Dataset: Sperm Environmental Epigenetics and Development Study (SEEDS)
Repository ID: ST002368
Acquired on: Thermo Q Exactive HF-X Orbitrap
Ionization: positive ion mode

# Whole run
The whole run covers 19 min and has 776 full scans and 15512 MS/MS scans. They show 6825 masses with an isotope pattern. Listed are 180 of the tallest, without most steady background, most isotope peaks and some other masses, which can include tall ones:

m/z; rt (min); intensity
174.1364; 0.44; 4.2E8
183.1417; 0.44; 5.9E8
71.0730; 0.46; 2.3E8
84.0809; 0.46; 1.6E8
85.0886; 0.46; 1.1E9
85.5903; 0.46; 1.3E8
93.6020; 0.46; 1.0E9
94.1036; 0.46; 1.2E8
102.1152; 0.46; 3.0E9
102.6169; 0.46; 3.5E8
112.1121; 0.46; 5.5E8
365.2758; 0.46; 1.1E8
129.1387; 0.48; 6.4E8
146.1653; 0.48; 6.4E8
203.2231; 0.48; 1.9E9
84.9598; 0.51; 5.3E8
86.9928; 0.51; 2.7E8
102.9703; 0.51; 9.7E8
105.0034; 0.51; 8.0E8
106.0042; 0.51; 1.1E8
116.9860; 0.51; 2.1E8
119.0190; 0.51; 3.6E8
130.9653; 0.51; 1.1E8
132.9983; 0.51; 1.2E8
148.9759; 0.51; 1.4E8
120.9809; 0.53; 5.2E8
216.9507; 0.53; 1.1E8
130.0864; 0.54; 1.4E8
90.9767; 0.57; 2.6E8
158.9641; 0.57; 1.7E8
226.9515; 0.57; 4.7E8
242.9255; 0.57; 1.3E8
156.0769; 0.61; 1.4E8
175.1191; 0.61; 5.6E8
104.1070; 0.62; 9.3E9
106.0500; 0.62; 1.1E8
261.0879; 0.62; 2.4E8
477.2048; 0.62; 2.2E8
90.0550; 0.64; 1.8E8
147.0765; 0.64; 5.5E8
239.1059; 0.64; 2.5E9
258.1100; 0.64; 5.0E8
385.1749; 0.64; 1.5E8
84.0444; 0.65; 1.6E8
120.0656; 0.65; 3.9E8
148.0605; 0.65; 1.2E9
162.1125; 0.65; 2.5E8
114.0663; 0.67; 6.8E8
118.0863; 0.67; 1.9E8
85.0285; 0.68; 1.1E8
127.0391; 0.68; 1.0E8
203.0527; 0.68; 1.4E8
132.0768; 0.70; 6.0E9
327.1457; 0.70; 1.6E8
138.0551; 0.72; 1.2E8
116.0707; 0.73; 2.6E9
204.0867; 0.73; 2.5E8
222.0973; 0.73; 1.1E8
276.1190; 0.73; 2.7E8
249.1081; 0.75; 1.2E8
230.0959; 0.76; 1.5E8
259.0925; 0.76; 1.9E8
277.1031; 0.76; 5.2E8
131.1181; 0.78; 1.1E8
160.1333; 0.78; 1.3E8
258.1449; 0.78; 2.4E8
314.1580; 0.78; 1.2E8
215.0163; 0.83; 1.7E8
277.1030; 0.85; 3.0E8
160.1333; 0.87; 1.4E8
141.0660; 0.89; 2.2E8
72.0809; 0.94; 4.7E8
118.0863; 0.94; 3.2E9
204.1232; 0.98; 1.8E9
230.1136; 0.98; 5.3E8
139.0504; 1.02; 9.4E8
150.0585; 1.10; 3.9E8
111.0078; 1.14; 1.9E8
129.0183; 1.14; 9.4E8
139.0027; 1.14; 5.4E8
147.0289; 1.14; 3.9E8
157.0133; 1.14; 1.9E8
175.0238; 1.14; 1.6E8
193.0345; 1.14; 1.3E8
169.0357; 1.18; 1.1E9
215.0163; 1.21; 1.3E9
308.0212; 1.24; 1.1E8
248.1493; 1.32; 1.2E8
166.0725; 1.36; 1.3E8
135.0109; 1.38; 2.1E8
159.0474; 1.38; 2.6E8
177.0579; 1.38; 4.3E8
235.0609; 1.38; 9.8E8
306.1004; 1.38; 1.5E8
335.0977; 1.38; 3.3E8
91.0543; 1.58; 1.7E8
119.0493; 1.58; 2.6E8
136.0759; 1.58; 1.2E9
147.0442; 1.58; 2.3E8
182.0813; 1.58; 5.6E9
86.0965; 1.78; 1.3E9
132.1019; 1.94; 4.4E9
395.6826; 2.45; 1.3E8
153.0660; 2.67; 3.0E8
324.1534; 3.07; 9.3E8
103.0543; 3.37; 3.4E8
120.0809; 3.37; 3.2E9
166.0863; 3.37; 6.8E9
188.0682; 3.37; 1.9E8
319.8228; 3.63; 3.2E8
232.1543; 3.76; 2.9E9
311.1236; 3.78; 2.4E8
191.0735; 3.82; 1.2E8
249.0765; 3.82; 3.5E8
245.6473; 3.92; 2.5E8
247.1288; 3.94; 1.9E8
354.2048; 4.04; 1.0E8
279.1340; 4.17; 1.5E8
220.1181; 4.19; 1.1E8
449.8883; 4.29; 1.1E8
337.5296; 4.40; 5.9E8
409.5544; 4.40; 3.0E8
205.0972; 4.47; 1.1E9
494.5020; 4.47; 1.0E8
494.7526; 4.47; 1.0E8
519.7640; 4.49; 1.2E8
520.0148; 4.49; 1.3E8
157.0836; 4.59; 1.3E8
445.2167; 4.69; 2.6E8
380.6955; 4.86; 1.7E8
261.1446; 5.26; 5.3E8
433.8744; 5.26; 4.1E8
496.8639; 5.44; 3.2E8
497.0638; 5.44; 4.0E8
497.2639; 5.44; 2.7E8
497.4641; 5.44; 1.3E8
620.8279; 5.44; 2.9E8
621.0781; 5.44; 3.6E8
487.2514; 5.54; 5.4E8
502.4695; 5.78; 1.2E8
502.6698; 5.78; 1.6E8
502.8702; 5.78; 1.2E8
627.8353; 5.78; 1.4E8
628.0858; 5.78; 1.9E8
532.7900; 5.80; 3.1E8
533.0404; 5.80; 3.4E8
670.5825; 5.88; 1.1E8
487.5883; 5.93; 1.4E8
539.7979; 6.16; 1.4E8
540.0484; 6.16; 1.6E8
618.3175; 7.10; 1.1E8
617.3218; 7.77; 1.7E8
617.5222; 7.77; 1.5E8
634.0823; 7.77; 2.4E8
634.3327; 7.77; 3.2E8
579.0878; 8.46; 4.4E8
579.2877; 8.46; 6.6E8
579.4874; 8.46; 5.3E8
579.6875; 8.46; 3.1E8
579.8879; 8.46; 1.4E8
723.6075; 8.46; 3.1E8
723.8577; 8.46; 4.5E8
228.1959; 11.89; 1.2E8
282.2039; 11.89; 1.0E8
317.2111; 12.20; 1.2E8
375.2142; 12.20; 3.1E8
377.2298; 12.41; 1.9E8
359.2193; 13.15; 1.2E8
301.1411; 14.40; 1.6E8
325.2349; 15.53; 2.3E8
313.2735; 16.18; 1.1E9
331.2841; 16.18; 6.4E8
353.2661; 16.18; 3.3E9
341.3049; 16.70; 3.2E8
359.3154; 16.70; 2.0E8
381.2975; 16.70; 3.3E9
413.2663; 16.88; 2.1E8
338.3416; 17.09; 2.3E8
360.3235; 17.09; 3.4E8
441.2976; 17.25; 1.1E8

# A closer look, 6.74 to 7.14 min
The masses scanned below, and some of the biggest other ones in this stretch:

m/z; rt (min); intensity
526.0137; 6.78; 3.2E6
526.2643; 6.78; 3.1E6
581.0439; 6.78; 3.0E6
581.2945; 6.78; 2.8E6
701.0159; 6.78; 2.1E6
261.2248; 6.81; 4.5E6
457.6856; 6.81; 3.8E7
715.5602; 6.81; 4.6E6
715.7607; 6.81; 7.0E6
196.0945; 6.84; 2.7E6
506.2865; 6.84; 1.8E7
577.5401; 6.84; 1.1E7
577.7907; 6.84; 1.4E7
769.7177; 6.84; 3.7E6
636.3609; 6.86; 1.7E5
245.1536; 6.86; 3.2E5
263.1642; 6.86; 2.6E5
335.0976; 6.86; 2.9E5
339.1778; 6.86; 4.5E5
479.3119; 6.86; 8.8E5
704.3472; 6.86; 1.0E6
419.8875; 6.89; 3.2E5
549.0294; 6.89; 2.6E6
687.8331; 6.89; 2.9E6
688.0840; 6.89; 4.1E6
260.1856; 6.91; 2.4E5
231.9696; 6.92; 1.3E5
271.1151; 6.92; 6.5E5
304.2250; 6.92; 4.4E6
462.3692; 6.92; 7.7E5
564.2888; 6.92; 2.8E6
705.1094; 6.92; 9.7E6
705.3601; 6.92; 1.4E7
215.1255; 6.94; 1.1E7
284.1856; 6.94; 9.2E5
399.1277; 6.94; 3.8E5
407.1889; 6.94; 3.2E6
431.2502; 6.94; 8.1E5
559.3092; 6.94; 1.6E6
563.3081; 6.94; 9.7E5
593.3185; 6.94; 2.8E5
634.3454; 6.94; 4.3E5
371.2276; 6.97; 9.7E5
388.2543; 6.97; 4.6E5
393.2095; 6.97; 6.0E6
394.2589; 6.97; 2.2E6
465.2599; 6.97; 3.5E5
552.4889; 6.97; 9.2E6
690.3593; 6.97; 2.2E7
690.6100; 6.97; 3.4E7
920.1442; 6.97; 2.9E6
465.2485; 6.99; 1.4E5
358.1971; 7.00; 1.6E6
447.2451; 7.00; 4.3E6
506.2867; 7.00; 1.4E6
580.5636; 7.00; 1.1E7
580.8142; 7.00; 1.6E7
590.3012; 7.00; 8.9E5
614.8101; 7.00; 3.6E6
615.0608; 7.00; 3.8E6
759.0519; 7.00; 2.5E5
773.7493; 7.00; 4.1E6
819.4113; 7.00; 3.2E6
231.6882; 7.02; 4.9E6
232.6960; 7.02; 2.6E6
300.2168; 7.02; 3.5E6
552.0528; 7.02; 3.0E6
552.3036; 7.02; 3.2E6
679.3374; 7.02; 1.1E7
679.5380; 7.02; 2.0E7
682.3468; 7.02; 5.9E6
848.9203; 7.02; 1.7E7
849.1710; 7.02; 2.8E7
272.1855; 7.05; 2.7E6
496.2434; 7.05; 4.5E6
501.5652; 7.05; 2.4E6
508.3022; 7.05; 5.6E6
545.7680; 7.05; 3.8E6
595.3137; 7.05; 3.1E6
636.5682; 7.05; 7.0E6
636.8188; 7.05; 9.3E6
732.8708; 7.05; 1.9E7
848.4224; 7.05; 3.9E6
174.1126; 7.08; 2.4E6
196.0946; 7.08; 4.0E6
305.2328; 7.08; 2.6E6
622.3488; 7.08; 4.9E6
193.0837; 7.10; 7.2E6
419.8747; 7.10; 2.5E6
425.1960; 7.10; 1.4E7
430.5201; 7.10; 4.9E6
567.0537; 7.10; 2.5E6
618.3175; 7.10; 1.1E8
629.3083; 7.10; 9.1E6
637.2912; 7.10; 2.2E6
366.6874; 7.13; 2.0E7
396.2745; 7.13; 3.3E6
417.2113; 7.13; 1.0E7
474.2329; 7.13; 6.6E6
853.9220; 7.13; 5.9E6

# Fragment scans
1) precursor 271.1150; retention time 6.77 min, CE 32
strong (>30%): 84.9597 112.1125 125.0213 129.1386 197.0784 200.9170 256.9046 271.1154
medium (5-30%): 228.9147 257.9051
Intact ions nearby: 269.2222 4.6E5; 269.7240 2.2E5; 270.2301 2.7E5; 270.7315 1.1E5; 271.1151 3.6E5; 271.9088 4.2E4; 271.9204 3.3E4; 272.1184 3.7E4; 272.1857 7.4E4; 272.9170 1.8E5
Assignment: Small ions: 112.1125 C7H14N+. No confident formula. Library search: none.

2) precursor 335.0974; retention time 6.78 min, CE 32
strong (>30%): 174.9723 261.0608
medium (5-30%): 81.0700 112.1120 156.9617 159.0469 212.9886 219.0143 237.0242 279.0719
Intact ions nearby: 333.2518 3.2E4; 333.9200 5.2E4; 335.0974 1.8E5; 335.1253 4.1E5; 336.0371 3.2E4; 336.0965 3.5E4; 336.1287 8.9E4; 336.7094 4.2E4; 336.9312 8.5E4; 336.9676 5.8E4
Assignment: Small ions: 112.1120 C7H14N+, 81.0700 C6H9+. Tentative formulas, best first: C10H21N2NaO7P+ 0.47. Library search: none. The spectrum may be mixed.

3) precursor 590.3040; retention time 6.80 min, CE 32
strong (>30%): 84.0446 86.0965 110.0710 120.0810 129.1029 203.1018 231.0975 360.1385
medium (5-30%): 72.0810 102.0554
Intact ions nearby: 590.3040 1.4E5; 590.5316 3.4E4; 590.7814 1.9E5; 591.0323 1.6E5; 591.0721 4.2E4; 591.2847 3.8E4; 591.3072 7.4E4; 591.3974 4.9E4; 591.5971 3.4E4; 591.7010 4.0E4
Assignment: Small ions: 120.0810 C8H10N+, 110.0710 C5H8N3+, 102.0554 C4H8NO2+, 86.0965 C5H12N+, 84.0446 C4H6NO+, 72.0810 C4H10N+. No confident formula. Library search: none. The spectrum may be mixed.

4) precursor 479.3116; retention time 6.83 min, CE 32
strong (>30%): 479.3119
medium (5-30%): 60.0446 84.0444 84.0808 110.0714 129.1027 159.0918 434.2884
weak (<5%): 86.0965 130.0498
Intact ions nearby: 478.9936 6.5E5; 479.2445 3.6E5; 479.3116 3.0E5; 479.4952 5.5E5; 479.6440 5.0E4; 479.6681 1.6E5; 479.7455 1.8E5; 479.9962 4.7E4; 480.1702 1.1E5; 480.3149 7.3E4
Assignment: The ion is C26H43N2O6+. A better scan would help confirm this. Estimated probability 0.91. The spectrum may be mixed.
Peak formulas, by exact mass:
- 60.0446: C2H6NO+
- 84.0444: C4H6NO+
- 84.0808: C5H10N+
- 86.0965: C5H12N+
- 129.1027: C6H13N2O+
- 130.0498: C5H8NO3+
- 159.0918: C10H11N2+
- 479.3119: C26H43N2O6+ precursor

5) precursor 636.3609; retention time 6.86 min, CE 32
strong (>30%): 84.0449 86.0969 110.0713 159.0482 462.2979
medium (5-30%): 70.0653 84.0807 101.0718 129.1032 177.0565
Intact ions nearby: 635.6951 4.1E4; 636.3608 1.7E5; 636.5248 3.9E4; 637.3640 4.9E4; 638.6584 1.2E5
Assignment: Small ions: 110.0713 C5H8N3+, 86.0969 C5H12N+, 84.0807 C5H10N+, 84.0449 C4H6NO+, 70.0653 C4H8N+. No confident formula. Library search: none.

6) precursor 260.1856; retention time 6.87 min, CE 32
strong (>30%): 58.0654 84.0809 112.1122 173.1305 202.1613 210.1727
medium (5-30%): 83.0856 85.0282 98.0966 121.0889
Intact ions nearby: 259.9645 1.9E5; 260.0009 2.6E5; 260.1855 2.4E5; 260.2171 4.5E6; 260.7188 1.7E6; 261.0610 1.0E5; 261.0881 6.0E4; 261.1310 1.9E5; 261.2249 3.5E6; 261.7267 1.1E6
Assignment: Ion formula probably C13H26NO4+. Estimated probability 0.78. The spectrum may be mixed.
Peak formulas, by exact mass:
- 58.0654: C3H8N+
- 83.0856: C6H11+
- 84.0809: C5H10N+
- 85.0282: C4H5O2+
- 98.0966: C6H12N+
- 112.1122: C7H14N+
- 121.0889: C8H11N+•

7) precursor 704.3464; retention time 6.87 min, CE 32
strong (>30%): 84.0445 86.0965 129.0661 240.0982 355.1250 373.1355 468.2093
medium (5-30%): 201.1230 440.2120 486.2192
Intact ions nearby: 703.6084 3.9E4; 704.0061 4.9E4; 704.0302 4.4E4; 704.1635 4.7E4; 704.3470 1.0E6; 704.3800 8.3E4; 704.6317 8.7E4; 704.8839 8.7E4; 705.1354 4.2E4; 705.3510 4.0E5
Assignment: Likely formula C29H49N7O13 ([M+H]+, ion C29H50N7O13+). Estimated probability 0.98.
Peak formulas, by exact mass:
- 84.0445: C4H6NO+
- 86.0965: C5H12N+
- 129.0661: C5H9N2O2+
- 201.1230: C9H17N2O3+
- 240.0982: C10H14N3O4+

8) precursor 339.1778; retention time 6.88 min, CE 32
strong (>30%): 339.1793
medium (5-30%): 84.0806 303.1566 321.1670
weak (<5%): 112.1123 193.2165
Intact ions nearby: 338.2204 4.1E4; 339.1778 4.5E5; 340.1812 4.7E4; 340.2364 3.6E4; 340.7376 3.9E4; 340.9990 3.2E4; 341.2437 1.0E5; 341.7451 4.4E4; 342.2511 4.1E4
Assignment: Losses from the precursor: H2O to 321.1670, 2 H2O to 303.1566. Small ions: 112.1123 C7H14N+, 84.0806 C5H10N+. No confident formula. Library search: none.

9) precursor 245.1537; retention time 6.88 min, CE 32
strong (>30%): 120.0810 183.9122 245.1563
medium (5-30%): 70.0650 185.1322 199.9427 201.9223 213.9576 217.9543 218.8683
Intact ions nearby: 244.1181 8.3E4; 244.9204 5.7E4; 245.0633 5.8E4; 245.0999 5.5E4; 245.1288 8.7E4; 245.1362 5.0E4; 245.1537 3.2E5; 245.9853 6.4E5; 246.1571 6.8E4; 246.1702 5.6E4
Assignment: Losses from the precursor: C2H4O2 to 185.1322. Small ions: 70.0650 C4H8N+. No confident formula. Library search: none.

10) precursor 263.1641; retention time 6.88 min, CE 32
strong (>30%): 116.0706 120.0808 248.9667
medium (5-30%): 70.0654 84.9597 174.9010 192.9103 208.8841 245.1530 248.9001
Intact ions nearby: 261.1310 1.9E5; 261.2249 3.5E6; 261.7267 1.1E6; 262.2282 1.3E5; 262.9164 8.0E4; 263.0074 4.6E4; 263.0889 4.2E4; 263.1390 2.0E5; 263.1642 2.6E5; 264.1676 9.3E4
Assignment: Small ions: 70.0654 C4H8N+. No confident formula. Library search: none. The spectrum may be mixed.

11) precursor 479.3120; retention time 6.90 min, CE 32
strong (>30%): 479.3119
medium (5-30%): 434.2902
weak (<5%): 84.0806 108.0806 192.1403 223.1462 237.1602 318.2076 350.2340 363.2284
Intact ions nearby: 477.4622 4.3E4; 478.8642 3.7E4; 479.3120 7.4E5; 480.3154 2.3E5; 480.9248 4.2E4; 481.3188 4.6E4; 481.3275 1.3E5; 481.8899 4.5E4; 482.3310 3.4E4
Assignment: The ion is C26H43N2O6+. Estimated probability 0.97. Likely class: Carboxylic acids and derivatives.
Peak formulas, by exact mass:
- 84.0806: C5H10N+
- 108.0806: C7H10N+
- 237.1602: C13H21N2O2+
- 318.2076: C19H28NO3+
- 350.2340: C20H32NO4+
- 363.2284: C20H31N2O4+
- 434.2902: C25H40NO5+ loss of CH3NO
- 479.3119: C26H43N2O6+ precursor

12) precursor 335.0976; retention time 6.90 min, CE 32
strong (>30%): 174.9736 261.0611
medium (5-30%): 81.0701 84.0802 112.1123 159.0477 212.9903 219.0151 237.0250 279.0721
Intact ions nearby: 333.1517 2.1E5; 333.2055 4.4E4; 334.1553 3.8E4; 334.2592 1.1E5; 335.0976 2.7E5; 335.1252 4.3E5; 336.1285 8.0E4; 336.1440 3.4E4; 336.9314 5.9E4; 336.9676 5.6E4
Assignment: Small ions: 112.1123 C7H14N+, 81.0701 C6H9+. No confident formula. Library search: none. The spectrum may be mixed.

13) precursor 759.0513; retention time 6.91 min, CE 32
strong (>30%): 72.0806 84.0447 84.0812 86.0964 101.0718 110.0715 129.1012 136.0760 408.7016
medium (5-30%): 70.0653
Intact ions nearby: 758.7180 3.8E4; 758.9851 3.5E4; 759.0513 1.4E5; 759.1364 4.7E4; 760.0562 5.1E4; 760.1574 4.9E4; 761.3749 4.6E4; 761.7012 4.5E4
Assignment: Small ions: 136.0760 C8H10NO+, 110.0715 C5H8N3+, 86.0964 C5H12N+, 84.0812 C5H10N+, 84.0447 C4H6NO+, 72.0806 C4H10N+, 70.0653 C4H8N+. No confident formula. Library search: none.

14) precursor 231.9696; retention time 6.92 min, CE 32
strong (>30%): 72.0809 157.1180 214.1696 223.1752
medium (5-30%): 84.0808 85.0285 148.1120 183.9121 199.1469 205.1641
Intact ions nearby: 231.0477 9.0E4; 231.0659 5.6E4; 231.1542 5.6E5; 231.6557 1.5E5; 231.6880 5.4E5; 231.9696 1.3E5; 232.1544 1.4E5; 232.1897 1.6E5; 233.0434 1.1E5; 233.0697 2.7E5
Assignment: Likely inorganic or metal-containing ion. A better scan would help confirm this. Estimated probability 0.78. The spectrum may be mixed.

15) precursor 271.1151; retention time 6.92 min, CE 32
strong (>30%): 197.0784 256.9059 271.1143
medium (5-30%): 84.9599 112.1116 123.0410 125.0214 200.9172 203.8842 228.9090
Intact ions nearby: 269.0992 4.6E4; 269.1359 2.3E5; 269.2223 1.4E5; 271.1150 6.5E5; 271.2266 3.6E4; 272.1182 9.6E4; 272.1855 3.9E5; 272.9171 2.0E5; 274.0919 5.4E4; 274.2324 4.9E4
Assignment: Ion formula probably C11H20NaO6+. The call may need more than this one scan.

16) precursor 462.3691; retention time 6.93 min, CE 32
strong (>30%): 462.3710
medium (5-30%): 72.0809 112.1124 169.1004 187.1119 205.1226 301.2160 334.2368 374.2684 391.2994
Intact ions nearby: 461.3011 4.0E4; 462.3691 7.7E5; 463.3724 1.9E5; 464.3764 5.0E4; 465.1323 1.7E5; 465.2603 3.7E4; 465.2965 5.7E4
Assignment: Small ions: 112.1124 C7H14N+, 72.0809 C4H10N+. No confident formula. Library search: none.

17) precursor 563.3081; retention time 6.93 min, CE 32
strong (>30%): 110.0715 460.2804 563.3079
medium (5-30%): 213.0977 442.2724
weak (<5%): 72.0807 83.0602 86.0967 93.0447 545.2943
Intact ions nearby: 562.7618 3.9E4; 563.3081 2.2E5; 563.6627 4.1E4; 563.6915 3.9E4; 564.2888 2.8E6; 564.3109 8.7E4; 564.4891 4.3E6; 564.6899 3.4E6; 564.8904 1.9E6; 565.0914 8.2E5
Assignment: Tentative formulas, best first: C28H43N4O8+ 0.53. If right, neutral C28H42N4O8, [M+H]+. Under C28H43N4O8+: assigned ions: 460.2804 C25H38N3O5+, 110.0715 C5H8N3+, 93.0447 C5H5N2+, 86.0967 C5H12N+, 83.0602 C4H7N2+, 72.0807 C4H10N+. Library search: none.

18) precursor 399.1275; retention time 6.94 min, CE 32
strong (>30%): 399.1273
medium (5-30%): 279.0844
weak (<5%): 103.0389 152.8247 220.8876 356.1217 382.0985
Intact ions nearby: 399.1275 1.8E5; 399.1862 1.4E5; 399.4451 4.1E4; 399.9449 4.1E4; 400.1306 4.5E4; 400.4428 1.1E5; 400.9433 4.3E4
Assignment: [M+Na]+ of C17H20N4O6; best candidate, uncertain: Riboflavin, Cc1cc2nc3c(=O)[nH]c(=O)nc-3n(CC(O)C(O)C(O)CO)c2cc1C. Estimated probability 0.70. Likely class: Pteridines and derivatives. The spectrum may be mixed.
Peak formulas, by exact mass:
- 103.0389: C4H7O3+
- 279.0844: C12H16NaO6+
- 356.1217: C16H19N3NaO5+ loss of HNCO
- 399.1273: C17H20N4NaO6+ precursor
Chance of each structure for C17H20N4O6 [M+Na]+:
- Riboflavin, Cc1cc2nc3c(=O)[nH]c(=O)nc-3n(CC(O)C(O)C(O)CO)c2cc1C (70%)
- Cc1cc2nc(-c3nnco3)c(=O)n(CC(O)C(O)C(O)CO)c2cc1C (7%)
- Cc1cc(CC(O)C(O)C(O)CO)c2nc3[nH]c(=O)[nH]c(=O)c3nc2c1C (5%)
- something else (18%)

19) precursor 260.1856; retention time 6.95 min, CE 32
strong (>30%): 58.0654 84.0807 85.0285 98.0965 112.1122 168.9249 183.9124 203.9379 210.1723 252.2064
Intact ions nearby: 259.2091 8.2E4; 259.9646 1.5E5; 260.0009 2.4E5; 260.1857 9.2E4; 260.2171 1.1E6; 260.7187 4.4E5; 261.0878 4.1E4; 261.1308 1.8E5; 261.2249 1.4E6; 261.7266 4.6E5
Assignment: Ion formula probably C13H26NO4+. The spectrum may be mixed.

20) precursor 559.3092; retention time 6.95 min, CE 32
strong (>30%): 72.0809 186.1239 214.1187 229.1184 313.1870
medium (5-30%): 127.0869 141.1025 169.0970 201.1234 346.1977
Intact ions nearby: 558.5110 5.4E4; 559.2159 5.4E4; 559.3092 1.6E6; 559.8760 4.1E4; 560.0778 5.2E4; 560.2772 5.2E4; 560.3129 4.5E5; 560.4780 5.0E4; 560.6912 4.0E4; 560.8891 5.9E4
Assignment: Likely formula C24H42N6O9 ([M+H]+, ion C24H43N6O9+). Estimated probability 1.00.
Peak formulas, by exact mass:
- 72.0809: C4H10N+
- 127.0869: C6H11N2O+
- 141.1025: C7H13N2O+
- 169.0970: C8H13N2O2+
- 186.1239: C8H16N3O2+
- 201.1234: C9H17N2O3+
- 214.1187: C9H16N3O3+
- 229.1184: C10H17N2O4+
- 346.1977: C15H28N3O6+
Chance of each structure for C24H42N6O9 [M+H]+:
- CC(C)C(NC(=O)C(CCC(=O)O)NC(=O)C(NC(=O)C(NC(=O)C(N)CC(N)=O)C(C)C)C(C)C)C(=O)O (in silico) (15%)
- something else (85%)

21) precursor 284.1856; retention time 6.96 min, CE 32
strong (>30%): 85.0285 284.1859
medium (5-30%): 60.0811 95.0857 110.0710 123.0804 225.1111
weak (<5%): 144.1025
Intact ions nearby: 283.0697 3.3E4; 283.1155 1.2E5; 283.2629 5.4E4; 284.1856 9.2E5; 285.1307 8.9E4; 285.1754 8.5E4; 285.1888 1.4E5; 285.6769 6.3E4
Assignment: Fragments are those of a acylcarnitine. Mass fits CAR 8:2, C15H25NO4, as [M+H]+.
Peak formulas, by exact mass:
- 60.0811: C3H10N+
- 85.0285: C4H5O2+
- 95.0857: C7H11+
- 123.0804: C8H11O+
- 144.1025: C7H14NO2+
- 284.1859: C15H26NO4+ precursor

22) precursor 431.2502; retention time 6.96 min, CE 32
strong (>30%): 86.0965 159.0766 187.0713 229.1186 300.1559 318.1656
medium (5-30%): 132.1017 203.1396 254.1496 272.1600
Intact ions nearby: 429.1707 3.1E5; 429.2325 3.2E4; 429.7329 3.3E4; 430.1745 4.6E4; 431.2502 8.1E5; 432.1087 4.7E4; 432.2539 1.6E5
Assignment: Likely formula C19H34N4O7 ([M+H]+, ion C19H35N4O7+). Estimated probability 1.00.
Peak formulas, by exact mass:
- 86.0965: C5H12N+
- 132.1017: C6H14NO2+
- 159.0766: C6H11N2O3+
- 187.0713: C7H11N2O4+
- 203.1396: C9H19N2O3+
- 229.1186: C10H17N2O4+
- 254.1496: C12H20N3O3+
- 272.1600: C12H22N3O4+
- 300.1559: C13H22N3O5+
- 318.1656: C13H24N3O6+

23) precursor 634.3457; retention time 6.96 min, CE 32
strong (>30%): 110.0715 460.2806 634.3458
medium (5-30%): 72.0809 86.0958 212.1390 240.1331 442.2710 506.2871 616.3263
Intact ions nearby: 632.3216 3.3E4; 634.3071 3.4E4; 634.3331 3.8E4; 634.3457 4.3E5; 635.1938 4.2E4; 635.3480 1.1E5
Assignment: Small ions: 110.0715 C5H8N3+, 72.0809 C4H10N+. No confident formula. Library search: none.

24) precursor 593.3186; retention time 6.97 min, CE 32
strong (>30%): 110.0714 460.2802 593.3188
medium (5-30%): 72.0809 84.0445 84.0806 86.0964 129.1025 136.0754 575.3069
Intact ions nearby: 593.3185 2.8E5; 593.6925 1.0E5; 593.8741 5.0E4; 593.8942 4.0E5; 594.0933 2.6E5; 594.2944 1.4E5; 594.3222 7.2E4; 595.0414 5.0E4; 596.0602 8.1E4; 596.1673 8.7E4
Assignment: Small ions: 136.0754 C8H10NO+, 129.1025 C6H13N2O+, 110.0714 C5H8N3+, 86.0964 C5H12N+, 84.0806 C5H10N+, 84.0445 C4H6NO+, 72.0809 C4H10N+. Tentative formulas, best first: C29H45N4O9+ 0.41; C21H49N6O11S+ 0.11. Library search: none. The spectrum may be mixed.

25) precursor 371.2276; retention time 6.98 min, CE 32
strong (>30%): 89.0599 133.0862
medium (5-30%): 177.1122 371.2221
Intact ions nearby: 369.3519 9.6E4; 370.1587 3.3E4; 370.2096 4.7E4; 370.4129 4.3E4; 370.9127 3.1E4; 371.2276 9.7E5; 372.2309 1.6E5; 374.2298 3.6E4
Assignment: The ion is C16H35O9+. Estimated probability 0.99. Likely class: Organooxygen compounds.
Peak formulas, by exact mass:
- 89.0599: C4H9O2+
- 133.0862: C6H13O3+
- 177.1122: C8H17O4+

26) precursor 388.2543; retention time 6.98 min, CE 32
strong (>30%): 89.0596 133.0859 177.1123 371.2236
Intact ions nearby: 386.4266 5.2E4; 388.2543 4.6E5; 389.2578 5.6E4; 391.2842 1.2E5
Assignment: Appears at about the same time as scan 25, and the two masses fit one molecule, C16H34O9, as [M+H]+ there and [M+NH4]+ here. C16H34O9, seen as [M+NH4]+; assigned to Octaethylene glycol, OCCOCCOCCOCCOCCOCCOCCOCCO. Estimated probability 0.92. Likely class: Organooxygen compounds.
Peak formulas, by exact mass:
- 89.0596: C4H9O2+
- 133.0859: C6H13O3+
- 177.1123: C8H17O4+
Chance of each structure for C16H34O9 [M+NH4]+:
- Octaethylene glycol, OCCOCCOCCOCCOCCOCCOCCOCCO (92%)
- something else (8%)

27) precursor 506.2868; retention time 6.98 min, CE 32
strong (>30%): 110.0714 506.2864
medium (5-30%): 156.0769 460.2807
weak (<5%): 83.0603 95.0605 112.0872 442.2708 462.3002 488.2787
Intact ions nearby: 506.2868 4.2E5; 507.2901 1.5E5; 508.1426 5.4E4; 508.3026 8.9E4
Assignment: Likely formula C26H39N3O7 ([M+H]+, ion C26H40N3O7+). Estimated probability 0.86.
Peak formulas, by exact mass:
- 83.0603: C4H7N2+
- 95.0605: C5H7N2+
- 110.0714: C5H8N3+
- 112.0872: C5H10N3+
- 156.0769: C6H10N3O2+
- 442.2708: C25H36N3O4+ loss of CH2O2 + H2O
- 460.2807: C25H38N3O5+ loss of CH2O2
- 506.2864: C26H40N3O7+ precursor

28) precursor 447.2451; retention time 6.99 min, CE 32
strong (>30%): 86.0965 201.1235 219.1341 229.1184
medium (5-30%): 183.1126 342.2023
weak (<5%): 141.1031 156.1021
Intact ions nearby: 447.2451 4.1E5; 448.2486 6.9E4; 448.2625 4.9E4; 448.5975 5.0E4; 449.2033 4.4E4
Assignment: [M+H]+ of C19H34N4O8; a weak lead is Asp-Leu-Leu-Ser, CC(C)CC(NC(=O)C(N)CC(=O)O)C(=O)NC(CC(C)C)C(=O)NC(CO)C(=O)O or something close to it. Estimated probability 0.52. Likely class: Polypeptides.
Peak formulas, by exact mass:
- 86.0965: C5H12N+
- 141.1031: C7H13N2O+
- 156.1021: C8H14NO2+
- 183.1126: C9H15N2O2+
- 201.1235: C9H17N2O3+
- 219.1341: C9H19N2O4+
- 229.1184: C10H17N2O4+
- 342.2023: C16H28N3O5+

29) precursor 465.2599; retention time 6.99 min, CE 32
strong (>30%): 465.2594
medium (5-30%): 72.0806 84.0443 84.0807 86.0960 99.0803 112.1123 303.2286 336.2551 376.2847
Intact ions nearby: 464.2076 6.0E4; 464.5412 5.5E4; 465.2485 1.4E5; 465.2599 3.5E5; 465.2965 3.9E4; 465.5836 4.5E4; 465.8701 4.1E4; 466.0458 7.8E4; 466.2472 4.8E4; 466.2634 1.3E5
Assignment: The ion is C24H37N2O7+. A better scan would help confirm this. Estimated probability 0.97. The spectrum may be mixed.
Peak formulas, by exact mass:
- 72.0806: C4H10N+
- 84.0443: C4H6NO+
- 84.0807: C5H10N+
- 86.0960: C5H12N+
- 99.0803: C6H11O+
- 112.1123: C7H14N+
- 303.2286: C15H31N2O4+
- 465.2594: C24H37N2O7+ precursor

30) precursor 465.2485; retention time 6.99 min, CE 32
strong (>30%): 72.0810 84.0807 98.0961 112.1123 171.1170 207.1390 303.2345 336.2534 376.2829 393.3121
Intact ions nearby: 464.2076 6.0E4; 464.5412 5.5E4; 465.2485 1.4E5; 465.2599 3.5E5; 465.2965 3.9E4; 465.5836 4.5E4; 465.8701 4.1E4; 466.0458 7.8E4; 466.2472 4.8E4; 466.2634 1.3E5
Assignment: Small ions: 171.1170 C13H15+, 112.1123 C7H14N+, 98.0961 C6H12N+, 84.0807 C5H10N+, 72.0810 C4H10N+. No confident formula. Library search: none. The spectrum may be mixed.

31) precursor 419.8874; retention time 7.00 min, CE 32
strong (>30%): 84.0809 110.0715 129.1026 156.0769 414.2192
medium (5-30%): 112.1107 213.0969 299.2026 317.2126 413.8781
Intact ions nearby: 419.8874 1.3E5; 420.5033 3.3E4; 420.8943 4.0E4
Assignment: Small ions: 156.0769 C6H10N3O2+, 129.1026 C6H13N2O+, 110.0715 C5H8N3+, 84.0809 C5H10N+. No confident formula. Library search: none.

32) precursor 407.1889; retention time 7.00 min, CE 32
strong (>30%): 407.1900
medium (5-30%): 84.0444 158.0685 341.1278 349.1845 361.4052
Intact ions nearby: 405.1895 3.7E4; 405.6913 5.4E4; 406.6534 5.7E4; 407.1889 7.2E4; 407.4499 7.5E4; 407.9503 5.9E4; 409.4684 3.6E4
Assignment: The ion is C16H32NaO10+. A better scan would help confirm this. The spectrum may be mixed.

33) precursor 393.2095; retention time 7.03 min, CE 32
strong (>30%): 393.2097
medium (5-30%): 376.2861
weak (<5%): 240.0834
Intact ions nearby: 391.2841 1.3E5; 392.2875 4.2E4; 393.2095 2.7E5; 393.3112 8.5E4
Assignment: Comes out with scan 26, and the two masses fit one molecule, C16H34O9, as [M+NH4]+ there and [M+Na]+ here. That would make the ion C16H34NaO9+.

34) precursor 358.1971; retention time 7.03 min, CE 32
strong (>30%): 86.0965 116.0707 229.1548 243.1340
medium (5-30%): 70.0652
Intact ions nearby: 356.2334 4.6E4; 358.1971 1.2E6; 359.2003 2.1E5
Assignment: Likely formula C16H27N3O6 ([M+H]+, ion C16H28N3O6+). Estimated probability 0.94. Likely class: Carboxylic acids and derivatives.
Peak formulas, by exact mass:
- 70.0652: C4H8N+
- 86.0965: C5H12N+
- 116.0707: C5H10NO2+
- 229.1548: C11H21N2O3+
- 243.1340: C11H19N2O4+
Chance of each structure for C16H27N3O6 [M+H]+:
- CCC(C)C(NC(=O)C(CO)NC(C)=O)C(=O)N1CCCC1C(=O)O (in silico) (12%)
- something else (88%)

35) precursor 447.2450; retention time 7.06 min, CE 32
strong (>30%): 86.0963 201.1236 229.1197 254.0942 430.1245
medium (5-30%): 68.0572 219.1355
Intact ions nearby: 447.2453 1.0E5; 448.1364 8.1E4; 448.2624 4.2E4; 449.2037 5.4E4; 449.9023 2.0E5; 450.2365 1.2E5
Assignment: [M+H]+ of C19H34N4O8; a weak lead is Asp-Leu-Leu-Ser, CC(C)CC(NC(=O)C(N)CC(=O)O)C(=O)NC(CC(C)C)C(=O)NC(CO)C(=O)O or something close to it. Estimated probability 0.52.
Peak formulas, by exact mass:
- 86.0963: C5H12N+
- 201.1236: C9H17N2O3+
- 254.0942: C16H14O3+•

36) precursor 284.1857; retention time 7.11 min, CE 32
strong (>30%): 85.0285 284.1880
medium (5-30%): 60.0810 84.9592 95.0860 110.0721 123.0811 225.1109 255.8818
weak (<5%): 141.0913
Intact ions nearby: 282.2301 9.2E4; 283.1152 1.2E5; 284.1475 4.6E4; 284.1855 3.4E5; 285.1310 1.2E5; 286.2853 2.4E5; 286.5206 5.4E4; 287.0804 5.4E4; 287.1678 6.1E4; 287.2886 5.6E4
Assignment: Tentative formulas, best first: C15H26NO4+ 0.66. Under C15H26NO4+: fragments: 141.0913 C8H13O2+, 123.0811 C8H11O+, 95.0860 C7H11+, 85.0285 C4H5O2+, 60.0810 C3H10N+. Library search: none.

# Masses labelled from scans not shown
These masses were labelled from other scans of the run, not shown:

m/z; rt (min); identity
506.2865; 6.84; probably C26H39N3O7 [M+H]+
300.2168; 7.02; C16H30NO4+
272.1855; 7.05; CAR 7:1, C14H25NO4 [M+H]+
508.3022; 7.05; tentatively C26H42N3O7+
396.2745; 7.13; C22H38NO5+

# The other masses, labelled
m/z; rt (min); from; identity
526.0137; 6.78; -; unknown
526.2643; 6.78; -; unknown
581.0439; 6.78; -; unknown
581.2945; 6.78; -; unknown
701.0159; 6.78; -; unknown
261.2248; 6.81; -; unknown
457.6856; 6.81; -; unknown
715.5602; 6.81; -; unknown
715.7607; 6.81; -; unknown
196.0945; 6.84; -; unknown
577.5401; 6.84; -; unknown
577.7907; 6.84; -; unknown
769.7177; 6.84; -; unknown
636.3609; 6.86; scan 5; unknown
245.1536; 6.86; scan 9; unknown
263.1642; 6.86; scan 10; unknown
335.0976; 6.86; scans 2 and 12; unknown
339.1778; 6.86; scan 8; unknown
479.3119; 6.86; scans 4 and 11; probably C26H43N2O6+ (the spectrum may be mixed)
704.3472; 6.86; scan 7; probably C29H49N7O13 [M+H]+
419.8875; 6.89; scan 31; unknown
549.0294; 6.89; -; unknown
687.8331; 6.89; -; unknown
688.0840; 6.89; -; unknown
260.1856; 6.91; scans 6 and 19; tentatively C13H26NO4+ (the spectrum may be mixed)
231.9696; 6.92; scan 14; probably an inorganic or metal-containing ion
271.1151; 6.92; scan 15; tentatively C11H20NaO6+
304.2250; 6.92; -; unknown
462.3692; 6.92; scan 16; unknown
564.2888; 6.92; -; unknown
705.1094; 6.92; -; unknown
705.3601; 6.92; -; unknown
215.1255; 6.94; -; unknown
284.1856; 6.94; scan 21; CAR 8:2, C15H25NO4 [M+H]+
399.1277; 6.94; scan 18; tentatively Riboflavin, C17H20N4O6 [M+Na]+ (the spectrum may be mixed)
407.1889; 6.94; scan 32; probably C16H32NaO10+ (the spectrum may be mixed)
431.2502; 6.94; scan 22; probably C19H34N4O7 [M+H]+
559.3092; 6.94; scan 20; probably C24H42N6O9 [M+H]+
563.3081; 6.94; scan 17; unknown
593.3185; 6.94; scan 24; unknown
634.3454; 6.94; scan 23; unknown
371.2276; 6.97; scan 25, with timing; probably [M+H]+ of the molecule that gives 388.2543 (Octaethylene glycol), usually a lab contaminant
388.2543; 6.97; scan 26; Octaethylene glycol, C16H34O9 [M+NH4]+, usually a lab contaminant
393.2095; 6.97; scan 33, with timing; probably [M+Na]+ of the molecule that gives 388.2543 (Octaethylene glycol), usually a lab contaminant
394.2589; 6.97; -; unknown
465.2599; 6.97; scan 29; probably C24H37N2O7+ (the spectrum may be mixed)
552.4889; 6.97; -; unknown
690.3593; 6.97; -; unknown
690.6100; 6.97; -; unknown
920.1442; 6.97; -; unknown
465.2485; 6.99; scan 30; unknown
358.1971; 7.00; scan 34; probably C16H27N3O6 [M+H]+
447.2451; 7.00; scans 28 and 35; tentatively Asp-Leu-Leu-Ser or an isomer, C19H34N4O8 [M+H]+
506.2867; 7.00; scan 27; probably C26H39N3O7 [M+H]+
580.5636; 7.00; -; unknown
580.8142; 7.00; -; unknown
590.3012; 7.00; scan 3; unknown
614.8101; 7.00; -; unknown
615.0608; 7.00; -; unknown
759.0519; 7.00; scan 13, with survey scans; probably an isotope peak of 758.7176
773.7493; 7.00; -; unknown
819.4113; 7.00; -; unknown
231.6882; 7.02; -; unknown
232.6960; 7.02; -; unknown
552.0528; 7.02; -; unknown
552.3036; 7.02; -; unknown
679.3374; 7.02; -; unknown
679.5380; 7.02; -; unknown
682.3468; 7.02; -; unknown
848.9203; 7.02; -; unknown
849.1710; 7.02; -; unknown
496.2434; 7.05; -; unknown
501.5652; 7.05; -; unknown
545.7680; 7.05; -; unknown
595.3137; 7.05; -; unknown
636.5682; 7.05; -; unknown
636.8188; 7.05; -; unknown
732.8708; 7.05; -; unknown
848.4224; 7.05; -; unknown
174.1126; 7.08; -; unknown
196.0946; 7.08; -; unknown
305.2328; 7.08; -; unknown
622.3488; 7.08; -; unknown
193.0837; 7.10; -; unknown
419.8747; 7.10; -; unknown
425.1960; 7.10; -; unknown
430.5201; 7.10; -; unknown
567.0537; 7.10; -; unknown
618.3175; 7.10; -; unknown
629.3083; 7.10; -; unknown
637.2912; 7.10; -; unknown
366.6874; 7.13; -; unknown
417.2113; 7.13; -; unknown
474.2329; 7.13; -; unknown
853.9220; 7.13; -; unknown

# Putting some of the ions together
- At 6.97 min, 3 masses probably come from one molecule, Octaethylene glycol (C16H34O9), usually a lab contaminant: 388.2543 [M+NH4]+, 371.2276 [M+H]+ and 393.2095 [M+Na]+.